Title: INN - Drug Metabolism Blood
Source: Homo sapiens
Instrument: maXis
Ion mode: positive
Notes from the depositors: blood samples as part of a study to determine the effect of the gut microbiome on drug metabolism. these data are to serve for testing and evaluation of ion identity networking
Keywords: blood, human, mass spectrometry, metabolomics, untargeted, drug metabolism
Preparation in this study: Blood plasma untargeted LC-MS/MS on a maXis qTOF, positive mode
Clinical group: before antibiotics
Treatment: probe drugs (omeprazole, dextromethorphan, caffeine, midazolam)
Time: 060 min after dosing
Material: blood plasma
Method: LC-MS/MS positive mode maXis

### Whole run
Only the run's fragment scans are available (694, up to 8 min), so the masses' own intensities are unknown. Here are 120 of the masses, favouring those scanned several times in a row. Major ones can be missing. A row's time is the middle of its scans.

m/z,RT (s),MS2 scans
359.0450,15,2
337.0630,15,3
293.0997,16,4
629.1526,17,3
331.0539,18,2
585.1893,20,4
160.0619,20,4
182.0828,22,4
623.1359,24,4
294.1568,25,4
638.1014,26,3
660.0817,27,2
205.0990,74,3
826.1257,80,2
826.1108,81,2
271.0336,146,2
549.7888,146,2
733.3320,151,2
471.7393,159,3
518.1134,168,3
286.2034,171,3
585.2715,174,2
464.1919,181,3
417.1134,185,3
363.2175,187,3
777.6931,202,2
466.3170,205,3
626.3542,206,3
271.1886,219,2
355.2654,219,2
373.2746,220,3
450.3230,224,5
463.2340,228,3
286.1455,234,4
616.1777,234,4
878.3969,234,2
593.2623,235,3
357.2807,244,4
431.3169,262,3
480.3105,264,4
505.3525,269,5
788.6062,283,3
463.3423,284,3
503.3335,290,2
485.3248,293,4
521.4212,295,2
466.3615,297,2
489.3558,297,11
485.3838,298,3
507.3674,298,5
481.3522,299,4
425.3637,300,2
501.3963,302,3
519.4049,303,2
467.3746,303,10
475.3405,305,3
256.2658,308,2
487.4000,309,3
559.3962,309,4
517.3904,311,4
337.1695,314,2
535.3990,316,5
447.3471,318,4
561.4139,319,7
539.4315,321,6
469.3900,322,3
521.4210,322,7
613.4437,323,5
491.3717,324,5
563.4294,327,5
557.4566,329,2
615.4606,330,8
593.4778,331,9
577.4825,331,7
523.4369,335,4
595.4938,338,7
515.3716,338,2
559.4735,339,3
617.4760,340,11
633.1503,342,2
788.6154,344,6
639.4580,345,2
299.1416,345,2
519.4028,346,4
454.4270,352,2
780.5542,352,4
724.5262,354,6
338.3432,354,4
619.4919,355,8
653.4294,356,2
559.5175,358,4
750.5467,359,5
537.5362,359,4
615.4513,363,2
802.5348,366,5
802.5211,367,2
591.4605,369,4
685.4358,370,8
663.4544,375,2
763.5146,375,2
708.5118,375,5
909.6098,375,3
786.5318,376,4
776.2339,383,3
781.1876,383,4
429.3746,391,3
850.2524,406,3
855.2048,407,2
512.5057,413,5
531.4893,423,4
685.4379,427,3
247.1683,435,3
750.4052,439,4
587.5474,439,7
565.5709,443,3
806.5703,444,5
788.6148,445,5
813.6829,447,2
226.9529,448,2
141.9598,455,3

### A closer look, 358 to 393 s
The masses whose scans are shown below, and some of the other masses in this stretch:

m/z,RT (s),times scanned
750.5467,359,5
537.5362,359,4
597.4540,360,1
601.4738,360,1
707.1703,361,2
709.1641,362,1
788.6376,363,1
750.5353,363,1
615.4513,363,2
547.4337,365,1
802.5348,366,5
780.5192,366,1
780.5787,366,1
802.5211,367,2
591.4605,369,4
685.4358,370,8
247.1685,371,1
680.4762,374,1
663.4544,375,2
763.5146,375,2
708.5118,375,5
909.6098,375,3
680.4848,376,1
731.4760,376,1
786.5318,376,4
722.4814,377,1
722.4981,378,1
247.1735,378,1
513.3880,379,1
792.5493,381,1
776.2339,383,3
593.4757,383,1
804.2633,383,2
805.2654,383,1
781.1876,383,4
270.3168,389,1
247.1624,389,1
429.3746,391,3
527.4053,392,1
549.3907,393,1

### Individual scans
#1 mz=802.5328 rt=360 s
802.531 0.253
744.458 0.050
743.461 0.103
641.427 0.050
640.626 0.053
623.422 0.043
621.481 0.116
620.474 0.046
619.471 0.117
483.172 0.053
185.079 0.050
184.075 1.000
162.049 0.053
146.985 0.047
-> A weak lead: PC 38:8, C46H76NO8P, [M+H]+. Estimated probability 0.58.
Peak formulas, by exact mass: 146.985 C4H4O4P+; 623.422 C39H60O4P+; 743.461 C43H68O8P+ (C3H9N lost); 744.458 C42H67NO8P+ (C4H10 lost); 802.531 C46H77NO8P+ (precursor)

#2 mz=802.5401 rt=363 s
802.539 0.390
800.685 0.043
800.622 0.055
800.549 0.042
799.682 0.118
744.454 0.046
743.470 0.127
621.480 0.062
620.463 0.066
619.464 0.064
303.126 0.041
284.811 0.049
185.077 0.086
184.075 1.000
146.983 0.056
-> Probably PC 38:8, C46H76NO8P, as [M+H]+. Estimated probability 0.75.
Peak formulas, by exact mass: 146.983 C4H4O4P+; 743.470 C43H68O8P+ (C3H9N lost); 744.454 C42H67NO8P+ (C4H10 lost); 802.539 C46H77NO8P+ (precursor)

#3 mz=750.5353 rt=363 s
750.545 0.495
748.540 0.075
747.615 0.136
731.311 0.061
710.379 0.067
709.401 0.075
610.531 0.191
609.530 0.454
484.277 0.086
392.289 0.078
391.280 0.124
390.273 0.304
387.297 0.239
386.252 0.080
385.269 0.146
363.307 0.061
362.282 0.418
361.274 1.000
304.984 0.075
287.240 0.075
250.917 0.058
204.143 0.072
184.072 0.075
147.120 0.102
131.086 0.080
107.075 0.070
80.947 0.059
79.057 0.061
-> Ion formula probably C43H77NO7P+. A better scan would help confirm this. Estimated probability 0.84.
Peak formulas, by exact mass: 131.086 C10H11+; 184.072 C5H15NO4P+; 287.240 C20H31O+; 361.274 C23H37O3+; 390.273 C20H41NO4P+; 392.289 C20H43NO4P+; 484.277 C25H43NO6P+; 609.530 C41H69O3+

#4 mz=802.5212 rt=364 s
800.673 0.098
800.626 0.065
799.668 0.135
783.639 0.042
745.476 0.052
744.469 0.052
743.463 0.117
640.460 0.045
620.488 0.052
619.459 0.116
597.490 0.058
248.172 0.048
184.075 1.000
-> Ion formula probably C42H77NO11P+. Estimated probability 0.59.

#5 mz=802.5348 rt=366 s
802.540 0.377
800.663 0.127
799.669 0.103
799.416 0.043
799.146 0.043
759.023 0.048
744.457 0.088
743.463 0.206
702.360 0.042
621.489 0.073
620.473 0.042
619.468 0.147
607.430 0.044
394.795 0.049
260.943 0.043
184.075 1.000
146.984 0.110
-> Ion formula probably C46H77NO8P+. Estimated probability 0.75.
Peak formulas, by exact mass: 146.984 C4H4O4P+; 743.463 C43H68O8P+ (C3H9N lost); 744.457 C42H67NO8P+ (C4H10 lost); 802.540 C46H77NO8P+ (precursor)

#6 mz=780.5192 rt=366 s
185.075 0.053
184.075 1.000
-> Ion formula probably C43H75NO9P+.

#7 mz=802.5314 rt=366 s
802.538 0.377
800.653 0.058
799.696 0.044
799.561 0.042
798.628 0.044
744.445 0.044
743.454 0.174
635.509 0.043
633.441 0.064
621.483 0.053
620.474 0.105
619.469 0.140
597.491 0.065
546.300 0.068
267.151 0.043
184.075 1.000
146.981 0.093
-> Ion formula probably C44H78NNaO8P+. A better scan would help confirm this. Estimated probability 0.79.
Peak formulas, by exact mass: 146.981 C2H5NaO4P+; 802.538 C44H78NNaO8P+ (precursor)

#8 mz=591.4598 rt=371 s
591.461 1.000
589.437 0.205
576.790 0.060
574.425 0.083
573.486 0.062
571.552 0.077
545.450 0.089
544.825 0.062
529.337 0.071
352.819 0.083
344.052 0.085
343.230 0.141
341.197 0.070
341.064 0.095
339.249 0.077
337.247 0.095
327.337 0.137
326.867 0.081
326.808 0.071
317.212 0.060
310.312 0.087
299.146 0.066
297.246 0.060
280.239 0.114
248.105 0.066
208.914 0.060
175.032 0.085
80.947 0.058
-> Ion formula probably C36H63O6+. A better scan would help confirm this.

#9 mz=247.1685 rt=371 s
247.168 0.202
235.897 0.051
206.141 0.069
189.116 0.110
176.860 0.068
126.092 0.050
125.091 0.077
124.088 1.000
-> Ion formula probably C12H19N6+. A better scan would help confirm this. Estimated probability 0.86.
Peak formulas, by exact mass: 124.088 C6H10N3+; 189.116 C10H13N4+ (C2H6N2 lost); 206.141 C10H16N5+ (C2H3N lost); 247.168 C12H19N6+ (precursor)

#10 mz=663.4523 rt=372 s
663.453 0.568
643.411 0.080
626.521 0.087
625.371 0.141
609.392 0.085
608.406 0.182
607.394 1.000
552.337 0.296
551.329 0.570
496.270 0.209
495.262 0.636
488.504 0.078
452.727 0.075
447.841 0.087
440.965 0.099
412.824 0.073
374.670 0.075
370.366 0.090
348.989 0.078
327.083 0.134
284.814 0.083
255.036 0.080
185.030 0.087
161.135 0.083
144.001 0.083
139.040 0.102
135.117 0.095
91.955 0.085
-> C42H64O4P+; most likely C42H63O4P as [M+H]+. No structure assigned. Estimated probability 0.82. Likely class: Organic phosphoric acids and derivatives.
Candidates for C42H63O4P [M+H]+, with the chance of each: Tris(2,4-di-tert-butylphenyl)phosphate, CC(C)(C)c1ccc(OP(=O)(Oc2ccc(C(C)(C)C)cc2C(C)(C)C)Oc2ccc(C(C)(C)C)cc2C(C)(C)C)c(C(C)(C)C)c1, p=42%; not listed, p=58%
Peak formulas, by exact mass: 135.117 C10H15+; 495.262 C30H40O4P+; 551.329 C34H48O4P+; 607.394 C38H56O4P+ (C4H8 lost); 663.453 C42H64O4P+ (precursor)

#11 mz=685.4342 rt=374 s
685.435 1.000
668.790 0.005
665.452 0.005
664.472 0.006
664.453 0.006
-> Elutes with scan 10, and the two masses fit one molecule, C42H63O4P, as [M+H]+ there and [M+Na]+ here. That would make the ion C42H63NaO4P+.

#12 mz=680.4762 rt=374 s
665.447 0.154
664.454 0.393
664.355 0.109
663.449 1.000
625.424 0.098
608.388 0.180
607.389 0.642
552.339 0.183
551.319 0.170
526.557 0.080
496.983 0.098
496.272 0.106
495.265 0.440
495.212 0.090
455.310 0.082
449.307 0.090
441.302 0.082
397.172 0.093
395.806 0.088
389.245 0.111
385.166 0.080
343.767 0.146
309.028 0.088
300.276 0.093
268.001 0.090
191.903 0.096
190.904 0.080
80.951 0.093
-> Elutes with scan 10, and the two masses fit one molecule, C42H63O4P, as [M+H]+ there and [M+NH4]+ here. The ion is then C42H67NO4P+.
Peak formulas, by exact mass: 495.265 C30H40O4P+; 607.389 C38H56O4P+ (C4H11N lost); 608.388 C37H55NO4P+ (C5H12 lost); 663.449 C42H64O4P+ (NH3 lost)

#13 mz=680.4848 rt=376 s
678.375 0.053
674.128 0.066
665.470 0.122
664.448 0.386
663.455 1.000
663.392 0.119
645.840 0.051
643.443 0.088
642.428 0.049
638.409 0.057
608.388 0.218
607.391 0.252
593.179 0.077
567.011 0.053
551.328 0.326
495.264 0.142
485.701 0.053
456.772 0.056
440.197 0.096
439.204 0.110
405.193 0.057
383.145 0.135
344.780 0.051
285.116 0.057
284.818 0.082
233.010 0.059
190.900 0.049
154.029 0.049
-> Comes out with scan 10, and the two masses fit one molecule, C42H63O4P, as [M+H]+ there and [M+NH4]+ here. So this ion is probably C42H67NO4P+.
Peak formulas, by exact mass: 383.145 C22H24O4P+; 439.204 C26H32O4P+; 440.197 C25H31NO4P+; 495.264 C30H40O4P+; 551.328 C34H48O4P+; 607.391 C38H56O4P+ (C4H11N lost); 608.388 C37H55NO4P+ (C5H12 lost); 663.455 C42H64O4P+ (NH3 lost); 664.448 C41H63NO4P+ (CH4 lost)

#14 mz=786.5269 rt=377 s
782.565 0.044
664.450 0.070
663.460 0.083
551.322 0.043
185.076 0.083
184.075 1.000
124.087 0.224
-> C42H77NO10P+; most likely C42H76NO10P as [M+H]+. No structure assigned. Estimated probability 0.72. Likely class: Glycerophospholipids.
Peak formulas, by exact mass: 663.460 C35H68O9P+

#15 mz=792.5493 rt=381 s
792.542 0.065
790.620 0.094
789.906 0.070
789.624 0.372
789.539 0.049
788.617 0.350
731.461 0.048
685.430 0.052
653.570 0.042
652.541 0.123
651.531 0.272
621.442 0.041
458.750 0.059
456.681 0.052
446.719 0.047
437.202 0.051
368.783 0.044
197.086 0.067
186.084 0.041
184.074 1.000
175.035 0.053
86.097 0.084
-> Ion formula probably C45H79NO8P+. Estimated probability 0.58.
Peak formulas, by exact mass: 86.097 C5H12N+; 175.035 C3H12O6P+; 652.541 C39H75NO4P+

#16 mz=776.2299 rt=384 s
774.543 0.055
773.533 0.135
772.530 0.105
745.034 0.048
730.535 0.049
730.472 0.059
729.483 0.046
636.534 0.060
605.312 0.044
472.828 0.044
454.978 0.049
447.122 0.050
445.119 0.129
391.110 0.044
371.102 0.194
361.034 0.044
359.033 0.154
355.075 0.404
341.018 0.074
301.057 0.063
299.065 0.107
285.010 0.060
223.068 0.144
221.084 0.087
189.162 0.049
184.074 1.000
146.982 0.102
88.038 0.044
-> Reads as siloxane background ion. A better scan would help confirm this. Estimated probability 0.91.

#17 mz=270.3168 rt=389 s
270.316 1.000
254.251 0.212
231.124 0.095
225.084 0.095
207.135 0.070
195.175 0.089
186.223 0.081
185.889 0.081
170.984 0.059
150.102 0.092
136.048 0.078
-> Ion formula probably C18H40N+.

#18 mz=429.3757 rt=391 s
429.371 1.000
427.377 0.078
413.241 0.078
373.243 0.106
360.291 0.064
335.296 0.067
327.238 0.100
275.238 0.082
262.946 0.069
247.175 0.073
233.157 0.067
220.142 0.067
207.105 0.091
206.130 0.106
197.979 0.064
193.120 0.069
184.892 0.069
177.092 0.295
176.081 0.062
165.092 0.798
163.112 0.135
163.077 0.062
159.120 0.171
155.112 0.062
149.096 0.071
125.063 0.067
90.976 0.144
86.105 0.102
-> The ion is C29H49O2+. A better scan would help confirm this. Estimated probability 0.97.
Candidates for C29H48O2 [M+H]+, with the chance of each: Cc1c(C)c2c(c(C)c1O)C=CC(C)(CCCC(C)CCCC(C)CCCC(C)C)O2, p=24%; C=C(C)C(CCC(C)CCCC(C)C)CCC1(C)CCc2c(C)c(O)c(C)c(C)c2O1, p=4%; not listed, p=72%
Peak formulas, by exact mass: 149.096 C10H13O+; 163.077 C10H11O2+; 163.112 C11H15O+; 165.092 C10H13O2+; 177.092 C11H13O2+; 275.238 C19H31O+; 335.296 C22H39O2+ (C7H10 lost); 429.371 C29H49O2+ (precursor)

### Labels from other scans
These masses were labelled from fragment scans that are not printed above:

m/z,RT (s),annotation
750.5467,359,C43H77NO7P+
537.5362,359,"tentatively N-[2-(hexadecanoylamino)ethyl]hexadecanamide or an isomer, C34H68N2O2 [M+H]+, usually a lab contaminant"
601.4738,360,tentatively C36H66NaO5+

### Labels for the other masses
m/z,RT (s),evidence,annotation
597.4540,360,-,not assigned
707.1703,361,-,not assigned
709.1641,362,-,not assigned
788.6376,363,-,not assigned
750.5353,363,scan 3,tentatively C43H77NO7P+
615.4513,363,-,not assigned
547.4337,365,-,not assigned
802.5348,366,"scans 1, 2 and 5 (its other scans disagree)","likely PC 38:8, C46H76NO8P [M+H]+"
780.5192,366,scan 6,tentatively C43H75NO9P+
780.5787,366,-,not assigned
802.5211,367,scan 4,tentatively C42H77NO11P+
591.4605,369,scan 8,tentatively C36H63O6+
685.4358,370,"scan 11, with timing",probably [M+Na]+ of the molecule that gives 663.4544 (C42H63O4P)
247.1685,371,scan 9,tentatively C12H19N6+
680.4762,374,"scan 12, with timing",probably [M+NH4]+ of the molecule that gives 663.4544 (C42H63O4P)
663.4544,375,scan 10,probably C42H63O4P [M+H]+
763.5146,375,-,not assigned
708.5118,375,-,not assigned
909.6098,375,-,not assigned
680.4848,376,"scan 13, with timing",probably [M+NH4]+ of the molecule that gives 663.4544 (C42H63O4P)
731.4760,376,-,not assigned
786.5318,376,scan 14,probably C42H76NO10P [M+H]+
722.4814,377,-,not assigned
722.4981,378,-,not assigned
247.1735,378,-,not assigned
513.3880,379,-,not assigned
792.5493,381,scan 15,tentatively C45H79NO8P+
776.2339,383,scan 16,probably a siloxane background ion
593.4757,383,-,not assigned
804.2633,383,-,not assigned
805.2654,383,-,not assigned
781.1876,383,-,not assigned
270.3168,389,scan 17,tentatively C18H40N+
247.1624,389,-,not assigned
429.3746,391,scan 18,probably C29H49O2+
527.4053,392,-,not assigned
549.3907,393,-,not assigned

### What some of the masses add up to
- At 375 s, 4 masses probably come from one molecule, C42H63O4P: 663.4544 [M+H]+, 685.4358 [M+Na]+, 680.4762 [M+NH4]+ and 680.4848 [M+NH4]+.